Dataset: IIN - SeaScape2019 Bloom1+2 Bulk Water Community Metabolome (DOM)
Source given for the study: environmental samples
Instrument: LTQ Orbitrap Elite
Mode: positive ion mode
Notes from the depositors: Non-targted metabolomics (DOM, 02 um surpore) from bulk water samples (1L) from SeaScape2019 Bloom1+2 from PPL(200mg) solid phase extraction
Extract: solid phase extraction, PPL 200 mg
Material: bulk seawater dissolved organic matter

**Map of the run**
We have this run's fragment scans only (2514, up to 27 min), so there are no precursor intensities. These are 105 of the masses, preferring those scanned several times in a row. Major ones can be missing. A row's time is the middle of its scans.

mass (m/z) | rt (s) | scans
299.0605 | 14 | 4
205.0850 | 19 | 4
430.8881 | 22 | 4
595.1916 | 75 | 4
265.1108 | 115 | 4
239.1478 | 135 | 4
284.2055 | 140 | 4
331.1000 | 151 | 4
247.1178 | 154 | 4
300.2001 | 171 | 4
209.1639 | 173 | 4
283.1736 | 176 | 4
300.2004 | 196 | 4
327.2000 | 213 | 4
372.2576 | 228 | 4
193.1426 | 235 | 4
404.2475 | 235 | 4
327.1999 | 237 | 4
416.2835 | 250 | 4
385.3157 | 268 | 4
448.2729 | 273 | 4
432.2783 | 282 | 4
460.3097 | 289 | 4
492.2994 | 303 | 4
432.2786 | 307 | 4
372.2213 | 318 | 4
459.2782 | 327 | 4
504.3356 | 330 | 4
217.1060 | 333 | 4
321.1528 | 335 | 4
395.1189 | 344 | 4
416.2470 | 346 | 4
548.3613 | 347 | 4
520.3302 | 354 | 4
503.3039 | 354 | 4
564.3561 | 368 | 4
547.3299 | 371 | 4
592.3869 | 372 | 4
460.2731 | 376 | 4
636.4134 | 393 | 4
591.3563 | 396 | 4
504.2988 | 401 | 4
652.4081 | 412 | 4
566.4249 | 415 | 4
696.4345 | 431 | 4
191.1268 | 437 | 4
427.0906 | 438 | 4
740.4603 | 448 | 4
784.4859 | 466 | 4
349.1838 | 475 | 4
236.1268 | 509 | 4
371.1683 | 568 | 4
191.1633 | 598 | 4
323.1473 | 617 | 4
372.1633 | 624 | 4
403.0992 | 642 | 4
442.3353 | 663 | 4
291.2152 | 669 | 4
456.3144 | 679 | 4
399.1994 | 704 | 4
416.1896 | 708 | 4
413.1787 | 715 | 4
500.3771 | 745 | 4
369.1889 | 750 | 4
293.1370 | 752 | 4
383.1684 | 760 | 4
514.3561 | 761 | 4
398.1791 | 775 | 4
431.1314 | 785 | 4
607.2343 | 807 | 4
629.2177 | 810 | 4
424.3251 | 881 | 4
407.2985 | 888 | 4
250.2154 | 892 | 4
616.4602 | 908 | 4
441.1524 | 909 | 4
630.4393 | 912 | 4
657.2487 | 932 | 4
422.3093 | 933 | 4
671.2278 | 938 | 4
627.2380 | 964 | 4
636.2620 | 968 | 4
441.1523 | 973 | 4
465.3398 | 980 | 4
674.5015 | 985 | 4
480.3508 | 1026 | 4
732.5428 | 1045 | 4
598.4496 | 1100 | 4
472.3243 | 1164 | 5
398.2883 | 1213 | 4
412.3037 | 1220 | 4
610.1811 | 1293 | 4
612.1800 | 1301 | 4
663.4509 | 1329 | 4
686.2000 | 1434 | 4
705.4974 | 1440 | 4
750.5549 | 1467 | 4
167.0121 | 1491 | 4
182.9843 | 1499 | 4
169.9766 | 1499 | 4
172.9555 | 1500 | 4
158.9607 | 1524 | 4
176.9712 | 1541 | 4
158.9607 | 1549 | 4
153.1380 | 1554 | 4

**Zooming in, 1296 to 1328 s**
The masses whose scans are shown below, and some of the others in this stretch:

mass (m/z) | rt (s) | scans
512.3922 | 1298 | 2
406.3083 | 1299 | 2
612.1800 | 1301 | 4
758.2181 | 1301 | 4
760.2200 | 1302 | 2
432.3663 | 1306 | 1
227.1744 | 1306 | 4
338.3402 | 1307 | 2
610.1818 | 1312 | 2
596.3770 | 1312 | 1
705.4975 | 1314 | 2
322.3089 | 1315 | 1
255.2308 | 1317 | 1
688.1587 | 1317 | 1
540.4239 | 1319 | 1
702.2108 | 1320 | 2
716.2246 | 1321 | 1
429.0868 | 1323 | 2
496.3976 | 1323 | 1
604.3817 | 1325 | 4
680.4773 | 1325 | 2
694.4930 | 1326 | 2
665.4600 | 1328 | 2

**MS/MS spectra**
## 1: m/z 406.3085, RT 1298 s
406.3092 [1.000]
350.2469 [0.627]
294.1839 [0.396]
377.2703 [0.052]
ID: Ion C28H40NO+, likely [M+H]+ of C28H39NO; structure open. Estimated probability 0.73.
Peak assignments: 294.1839 C20H24NO+; 350.2469 C24H32NO+ (loss of C4H8); 406.3092 C28H40NO+ (precursor)

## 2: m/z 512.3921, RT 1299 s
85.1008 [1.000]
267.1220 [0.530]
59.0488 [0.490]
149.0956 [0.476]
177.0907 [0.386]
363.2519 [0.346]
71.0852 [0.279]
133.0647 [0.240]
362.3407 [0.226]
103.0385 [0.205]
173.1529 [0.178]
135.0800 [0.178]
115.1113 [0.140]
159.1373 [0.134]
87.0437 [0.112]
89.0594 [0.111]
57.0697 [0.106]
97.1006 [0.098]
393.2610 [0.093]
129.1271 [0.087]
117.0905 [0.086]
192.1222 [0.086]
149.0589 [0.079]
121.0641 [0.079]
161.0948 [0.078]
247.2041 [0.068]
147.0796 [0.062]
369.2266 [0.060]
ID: Ion formula C29H54NO6+; adduct and structure open. Estimated probability 0.93.
Peak assignments: 57.0697 C4H9+; 59.0488 C3H7O+; 71.0852 C5H11+; 85.1008 C6H13+; 87.0437 C4H7O2+; 97.1006 C7H13+; 103.0385 C4H7O3+; 115.1113 C7H15O+; 117.0905 C6H13O2+; 121.0641 C8H9O+; 129.1271 C8H17O+; 133.0647 C9H9O+; 135.0800 C9H11O+; 147.0796 C10H11O+; 149.0589 C9H9O2+; 149.0956 C10H13O+; 159.1373 C9H19O2+; 161.0948 C11H13O+; 173.1529 C10H21O2+; 177.0907 C11H13O2+; 192.1222 C8H18NO4+; 247.2041 C17H27O+; 267.1220 C14H19O5+; 362.3407 C24H44NO+; 369.2266 C20H33O6+

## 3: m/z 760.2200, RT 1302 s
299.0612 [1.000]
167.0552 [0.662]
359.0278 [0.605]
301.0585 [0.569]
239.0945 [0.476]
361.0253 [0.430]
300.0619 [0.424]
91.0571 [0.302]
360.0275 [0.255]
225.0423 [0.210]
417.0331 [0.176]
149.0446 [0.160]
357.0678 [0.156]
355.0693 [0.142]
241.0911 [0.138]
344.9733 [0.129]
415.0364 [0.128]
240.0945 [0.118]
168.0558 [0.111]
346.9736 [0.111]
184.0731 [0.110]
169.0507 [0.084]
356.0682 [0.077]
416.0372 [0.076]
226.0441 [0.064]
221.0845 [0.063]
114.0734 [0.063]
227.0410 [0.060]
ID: Likely siloxane background ion. Estimated probability 0.95.

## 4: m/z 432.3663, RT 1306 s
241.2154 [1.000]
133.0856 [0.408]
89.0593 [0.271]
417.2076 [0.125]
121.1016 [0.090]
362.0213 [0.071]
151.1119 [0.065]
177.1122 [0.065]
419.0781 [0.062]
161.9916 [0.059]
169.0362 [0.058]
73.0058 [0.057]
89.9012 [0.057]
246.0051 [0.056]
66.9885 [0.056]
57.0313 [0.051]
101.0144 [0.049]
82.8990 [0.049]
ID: Best ion formula, uncertain: C24H50NO5+. Estimated probability 0.68.
Peak assignments: 121.1016 C9H13+; 151.1119 C10H15O+; 241.2154 C15H29O2+

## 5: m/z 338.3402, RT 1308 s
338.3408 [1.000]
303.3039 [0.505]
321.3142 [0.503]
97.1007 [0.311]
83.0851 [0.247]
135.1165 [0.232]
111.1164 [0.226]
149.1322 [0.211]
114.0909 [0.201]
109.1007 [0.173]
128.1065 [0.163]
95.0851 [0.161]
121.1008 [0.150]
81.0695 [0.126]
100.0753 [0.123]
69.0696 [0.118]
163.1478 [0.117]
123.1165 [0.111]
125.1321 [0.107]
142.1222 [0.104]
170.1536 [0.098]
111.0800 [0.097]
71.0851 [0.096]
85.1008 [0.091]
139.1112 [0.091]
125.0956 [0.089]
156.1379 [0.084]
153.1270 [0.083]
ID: Ion C22H44NO+, likely [M+H]+ of C22H43NO; structure open. Estimated probability 0.99.
Peak assignments: 69.0696 C5H9+; 71.0851 C5H11+; 81.0695 C6H9+; 83.0851 C6H11+; 85.1008 C6H13+; 95.0851 C7H11+; 97.1007 C7H13+; 100.0753 C5H10NO+; 109.1007 C8H13+; 111.0800 C7H11O+; 111.1164 C8H15+; 114.0909 C6H12NO+; 121.1008 C9H13+; 123.1165 C9H15+; 125.0956 C8H13O+; 125.1321 C9H17+; 128.1065 C7H14NO+; 135.1165 C10H15+; 139.1112 C9H15O+; 142.1222 C8H16NO+; 149.1322 C11H17+; 153.1270 C10H17O+; 156.1379 C9H18NO+; 163.1478 C12H19+; 170.1536 C10H20NO+; 303.3039 C22H39+ (loss of H2O + NH3); 321.3142 C22H41O+ (loss of NH3); 338.3408 C22H44NO+ (precursor)

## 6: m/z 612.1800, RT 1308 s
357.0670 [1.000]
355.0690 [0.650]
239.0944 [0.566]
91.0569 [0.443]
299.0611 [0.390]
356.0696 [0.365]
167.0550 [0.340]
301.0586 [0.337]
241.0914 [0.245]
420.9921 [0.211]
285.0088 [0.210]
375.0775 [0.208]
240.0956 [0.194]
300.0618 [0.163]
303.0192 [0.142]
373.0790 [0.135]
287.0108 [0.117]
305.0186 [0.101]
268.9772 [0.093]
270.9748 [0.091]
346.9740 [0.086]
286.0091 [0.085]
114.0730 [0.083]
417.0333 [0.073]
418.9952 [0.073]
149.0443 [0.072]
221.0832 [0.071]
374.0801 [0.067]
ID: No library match. Formula: undetermined. By mass alone: 149.0443 C5H9O5+.

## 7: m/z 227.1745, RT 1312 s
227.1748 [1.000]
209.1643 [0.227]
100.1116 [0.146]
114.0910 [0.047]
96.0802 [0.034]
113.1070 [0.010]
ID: Ion formula C12H23N2O2+; adduct and structure open. Estimated probability 0.99.
Peak assignments: 96.0802 C6H10N+; 100.1116 C6H14N+; 113.1070 C6H13N2+; 114.0910 C6H12NO+; 209.1643 C12H21N2O+ (loss of H2O); 227.1748 C12H23N2O2+ (precursor)

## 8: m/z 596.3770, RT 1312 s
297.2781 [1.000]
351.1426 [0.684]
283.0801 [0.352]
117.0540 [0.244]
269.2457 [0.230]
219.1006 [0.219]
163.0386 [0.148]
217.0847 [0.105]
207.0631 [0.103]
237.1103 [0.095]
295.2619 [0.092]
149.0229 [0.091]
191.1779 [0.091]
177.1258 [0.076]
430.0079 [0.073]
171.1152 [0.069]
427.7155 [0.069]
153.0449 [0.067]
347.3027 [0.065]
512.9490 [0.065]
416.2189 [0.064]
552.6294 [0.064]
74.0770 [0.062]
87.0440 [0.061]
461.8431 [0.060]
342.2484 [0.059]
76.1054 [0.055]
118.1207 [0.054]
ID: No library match. Formula: undetermined. By mass alone: 117.0540 C5H9O3+, 87.0440 C4H7O2+.

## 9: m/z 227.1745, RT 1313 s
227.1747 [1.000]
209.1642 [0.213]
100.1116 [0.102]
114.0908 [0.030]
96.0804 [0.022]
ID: Ion C12H23N2O2+, likely [M+H]+ of C12H22N2O2; structure open. Estimated probability 0.93.
Peak assignments: 96.0804 C6H10N+; 100.1116 C6H14N+; 114.0908 C6H12NO+; 209.1642 C12H21N2O+ (loss of H2O); 227.1747 C12H23N2O2+ (precursor)
Candidates for C12H22N2O2 [M+H]+, with the chance of each: 1,8-diazacyclotetradeca-7,14-diene-7,14-diol, OC1=NCCCCCC(O)=NCCCCC1: 0.41; 1,8-diazacyclotetradecane-2,7-dione, O=C1CCCCC(=O)NCCCCCCN1: 0.11; 6-(3,4,5,6-tetrahydro-2H-azepin-7-ylamino)hexanoic acid, O=C(O)CCCCCNC1=NCCCCC1: 0.06; none of these: 0.42

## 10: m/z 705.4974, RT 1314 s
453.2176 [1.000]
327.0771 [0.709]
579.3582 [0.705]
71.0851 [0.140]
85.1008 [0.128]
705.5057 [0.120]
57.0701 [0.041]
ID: Best ion formula, uncertain: C45H70O4P+. Estimated probability 0.67.
Peak assignments: 57.0701 C4H9+; 71.0851 C5H11+; 85.1008 C6H13+; 327.0771 C18H16O4P+; 453.2176 C27H34O4P+; 579.3582 C36H52O4P+; 705.5057 C45H70O4P+ (precursor)
Candidates for C45H69O4P [M+H]+, with the chance of each: tris(2-nonylphenyl) phosphate, CCCCCCCCCc1ccccc1OP(=O)(Oc1ccccc1CCCCCCCCC)Oc1ccccc1CCCCCCCCC: 0.09; tris[2-(7-methyloctyl)phenyl] phosphate, CC(C)CCCCCCc1ccccc1OP(=O)(Oc1ccccc1CCCCCCC(C)C)Oc1ccccc1CCCCCCC(C)C: 0.07; tris(4-nonylphenyl) phosphate, CCCCCCCCCc1ccc(OP(=O)(Oc2ccc(CCCCCCCCC)cc2)Oc2ccc(CCCCCCCCC)cc2)cc1: 0.07; CCCCCCC(C)(C)c1ccc(OP(=O)(Oc2ccc(C(C)(C)CCCCCC)cc2)Oc2ccc(C(C)(C)CCCCCC)cc2)cc1 (in silico): 0.04; none of these: 0.73

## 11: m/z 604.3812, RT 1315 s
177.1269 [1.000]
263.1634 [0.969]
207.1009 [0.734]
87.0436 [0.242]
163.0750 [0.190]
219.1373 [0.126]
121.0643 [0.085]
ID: [M+NH4]+ of C34H50O8, probably Cc1cc(CCC(=O)OCCOCCOCCOC(=O)CCc2cc(C)c(O)c(C(C)(C)C)c2)cc(C(C)(C)C)c1O. Estimated probability 0.83.
Peak assignments: 87.0436 C4H7O2+; 121.0643 C8H9O+; 163.0750 C10H11O2+; 177.1269 C12H17O+ (piece *Cc1cc(C)c(O)c(C(C)(C)C)c1); 207.1009 C12H15O3+; 219.1373 C14H19O2+ (piece *C(=O)CCc1cc(C)c(O)c(C(C)(C)C)c1); 263.1634 C16H23O3+ (piece *CCOC(=O)CCc1cc(C)c(O)c(C(C)(C)C)c1)
Candidates for C34H50O8 [M+NH4]+, with the chance of each: Cc1cc(CCC(=O)OCCOCCOCCOC(=O)CCc2cc(C)c(O)c(C(C)(C)C)c2)cc(C(C)(C)C)c1O: 0.83; none of these: 0.17

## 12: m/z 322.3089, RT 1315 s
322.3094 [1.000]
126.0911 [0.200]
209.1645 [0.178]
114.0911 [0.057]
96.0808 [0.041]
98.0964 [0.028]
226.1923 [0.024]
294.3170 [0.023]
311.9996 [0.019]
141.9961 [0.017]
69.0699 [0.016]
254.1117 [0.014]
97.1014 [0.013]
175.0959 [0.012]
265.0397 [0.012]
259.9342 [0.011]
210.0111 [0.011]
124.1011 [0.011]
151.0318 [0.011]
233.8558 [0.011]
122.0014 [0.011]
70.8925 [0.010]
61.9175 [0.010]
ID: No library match. Formula: undetermined. By mass alone: 126.0911 C7H12NO+, 114.0911 C6H12NO+, 98.0964 C6H12N+, 96.0808 C6H10N+, 69.0699 C5H9+.

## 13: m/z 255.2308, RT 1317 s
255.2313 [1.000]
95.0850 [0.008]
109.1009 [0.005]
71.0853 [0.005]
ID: Ion C16H31O2+, likely [M+H]+ of C16H30O2; structure open. Estimated probability 0.88.
Peak assignments: 71.0853 C5H11+; 95.0850 C7H11+; 109.1009 C8H13+; 255.2313 C16H31O2+ (precursor)
Candidates for C16H30O2 [M+H]+, with the chance of each: 4,8,12-Trimethyltridecan-4-olide, CC(C)CCCC(C)CCCC1(C)CCC(=O)O1: 0.06; CCCC(C)C(O)C(C)CC(C)C=C(C)C(C)=O (in silico): 0.04; none of these: 0.90

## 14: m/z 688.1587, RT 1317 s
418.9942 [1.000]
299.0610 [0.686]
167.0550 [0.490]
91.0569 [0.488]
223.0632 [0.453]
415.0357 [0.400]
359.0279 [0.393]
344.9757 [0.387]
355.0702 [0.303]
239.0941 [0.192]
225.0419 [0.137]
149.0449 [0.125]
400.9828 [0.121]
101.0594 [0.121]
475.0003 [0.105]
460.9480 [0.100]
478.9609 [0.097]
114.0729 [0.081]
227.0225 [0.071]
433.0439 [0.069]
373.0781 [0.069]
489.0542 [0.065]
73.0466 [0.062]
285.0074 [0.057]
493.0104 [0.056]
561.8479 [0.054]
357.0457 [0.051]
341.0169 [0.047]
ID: Likely siloxane background ion. Estimated probability 0.95.

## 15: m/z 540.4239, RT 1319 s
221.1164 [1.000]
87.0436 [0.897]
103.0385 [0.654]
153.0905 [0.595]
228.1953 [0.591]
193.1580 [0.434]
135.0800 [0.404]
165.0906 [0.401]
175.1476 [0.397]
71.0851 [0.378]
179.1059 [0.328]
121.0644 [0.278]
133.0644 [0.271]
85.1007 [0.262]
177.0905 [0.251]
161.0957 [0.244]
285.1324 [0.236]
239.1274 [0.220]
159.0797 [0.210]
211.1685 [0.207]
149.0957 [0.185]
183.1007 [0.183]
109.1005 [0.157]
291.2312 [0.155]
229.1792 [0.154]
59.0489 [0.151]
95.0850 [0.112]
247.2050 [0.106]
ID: Best ion formula, uncertain: C31H58NO6+. Estimated probability 0.58.
Peak assignments: 59.0489 C3H7O+; 71.0851 C5H11+; 85.1007 C6H13+; 87.0436 C4H7O2+; 95.0850 C7H11+; 103.0385 C4H7O3+; 109.1005 C8H13+; 121.0644 C8H9O+; 133.0644 C9H9O+; 135.0800 C9H11O+; 149.0957 C10H13O+; 153.0905 C9H13O2+; 159.0797 C11H11O+; 161.0957 C11H13O+; 165.0906 C10H13O2+; 175.1476 C13H19+; 177.0905 C11H13O2+; 179.1059 C11H15O2+; 183.1007 C10H15O3+; 193.1580 C13H21O+; 211.1685 C13H23O2+; 221.1164 C13H17O3+; 228.1953 C13H26NO2+; 229.1792 C13H25O3+; 239.1274 C13H19O4+; 247.2050 C17H27O+; 285.1324 C14H21O6+; 291.2312 C19H31O2+

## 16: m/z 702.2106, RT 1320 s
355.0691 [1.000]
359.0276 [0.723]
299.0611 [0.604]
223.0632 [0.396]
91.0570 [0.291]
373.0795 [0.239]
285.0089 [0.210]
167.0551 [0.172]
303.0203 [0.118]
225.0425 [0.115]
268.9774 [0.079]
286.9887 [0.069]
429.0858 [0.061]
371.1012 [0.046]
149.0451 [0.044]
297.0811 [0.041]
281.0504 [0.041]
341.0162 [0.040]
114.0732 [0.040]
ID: Likely siloxane background ion. Estimated probability 0.95.

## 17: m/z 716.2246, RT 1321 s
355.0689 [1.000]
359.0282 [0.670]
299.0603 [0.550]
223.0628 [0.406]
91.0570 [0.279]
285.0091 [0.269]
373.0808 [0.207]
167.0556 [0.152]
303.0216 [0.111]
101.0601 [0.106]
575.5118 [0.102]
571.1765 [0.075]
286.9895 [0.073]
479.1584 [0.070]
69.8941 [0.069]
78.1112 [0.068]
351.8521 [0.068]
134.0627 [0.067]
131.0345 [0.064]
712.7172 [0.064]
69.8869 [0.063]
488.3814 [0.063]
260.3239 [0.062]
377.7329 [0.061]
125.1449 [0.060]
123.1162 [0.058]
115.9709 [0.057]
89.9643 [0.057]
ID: Likely siloxane background ion. Estimated probability 0.95.

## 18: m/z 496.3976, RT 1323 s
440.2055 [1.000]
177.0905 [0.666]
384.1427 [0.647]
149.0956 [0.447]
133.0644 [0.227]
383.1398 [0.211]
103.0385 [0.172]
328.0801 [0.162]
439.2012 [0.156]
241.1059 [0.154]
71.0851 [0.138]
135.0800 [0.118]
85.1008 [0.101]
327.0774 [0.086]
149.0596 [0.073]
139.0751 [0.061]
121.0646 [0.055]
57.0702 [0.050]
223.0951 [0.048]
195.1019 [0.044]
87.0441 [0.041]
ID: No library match. Formula: undetermined. By mass alone: 149.0956 C10H13O+, 139.0751 C8H11O2+, 135.0800 C9H11O+, 121.0646 C8H9O+, 103.0385 C4H7O3+, 85.1008 C6H13+, 71.0851 C5H11+, 57.0702 C4H9+.

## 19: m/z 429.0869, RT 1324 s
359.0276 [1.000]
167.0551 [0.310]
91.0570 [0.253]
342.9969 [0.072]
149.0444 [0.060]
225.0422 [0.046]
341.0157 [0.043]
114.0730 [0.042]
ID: Likely siloxane background ion. Estimated probability 0.95.

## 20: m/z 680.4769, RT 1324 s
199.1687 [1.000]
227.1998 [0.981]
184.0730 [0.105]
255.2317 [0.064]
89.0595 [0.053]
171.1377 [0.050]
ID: Ion formula C42H67NO4P+; adduct and structure open. Another ion of the same compound would help confirm this.

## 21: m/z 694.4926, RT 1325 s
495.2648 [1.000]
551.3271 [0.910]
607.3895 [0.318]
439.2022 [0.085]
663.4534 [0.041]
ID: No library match. Candidate ion formulas, none certain: C43H69NO4P+ 0.20.

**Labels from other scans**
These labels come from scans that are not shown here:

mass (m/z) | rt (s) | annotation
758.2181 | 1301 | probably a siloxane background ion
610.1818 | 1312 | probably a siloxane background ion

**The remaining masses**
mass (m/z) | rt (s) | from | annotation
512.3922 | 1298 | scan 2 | C29H54NO6+
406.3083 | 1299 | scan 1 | probably C28H39NO [M+H]+
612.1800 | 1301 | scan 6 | unlabelled
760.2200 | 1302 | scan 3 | probably a siloxane background ion
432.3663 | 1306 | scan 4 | tentatively C24H50NO5+
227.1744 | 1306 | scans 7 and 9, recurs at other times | probably C12H22N2O2 [M+H]+ (perhaps background, or a peak's tail)
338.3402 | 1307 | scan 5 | probably C22H43NO [M+H]+
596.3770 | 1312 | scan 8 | unlabelled
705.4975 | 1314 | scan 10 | tentatively C45H70O4P+
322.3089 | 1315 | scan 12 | unlabelled
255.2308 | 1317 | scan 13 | probably C16H30O2 [M+H]+
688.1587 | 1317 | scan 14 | probably a siloxane background ion
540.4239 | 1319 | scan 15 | tentatively C31H58NO6+
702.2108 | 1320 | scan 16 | probably a siloxane background ion
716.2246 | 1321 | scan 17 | probably a siloxane background ion
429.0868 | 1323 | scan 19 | probably a siloxane background ion
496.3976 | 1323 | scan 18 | unlabelled
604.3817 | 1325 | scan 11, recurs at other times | likely Cc1cc(CCC(=O)OCCOCCOCCOC(=O)CCc2cc(C)c(O)c(C(C)(C)C)c2)cc(C(C)(C)C)c1O, C34H50O8 [M+NH4]+, usually a lab contaminant (perhaps background, or a peak's tail)
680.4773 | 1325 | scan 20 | probably C42H67NO4P+
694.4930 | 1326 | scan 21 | unlabelled
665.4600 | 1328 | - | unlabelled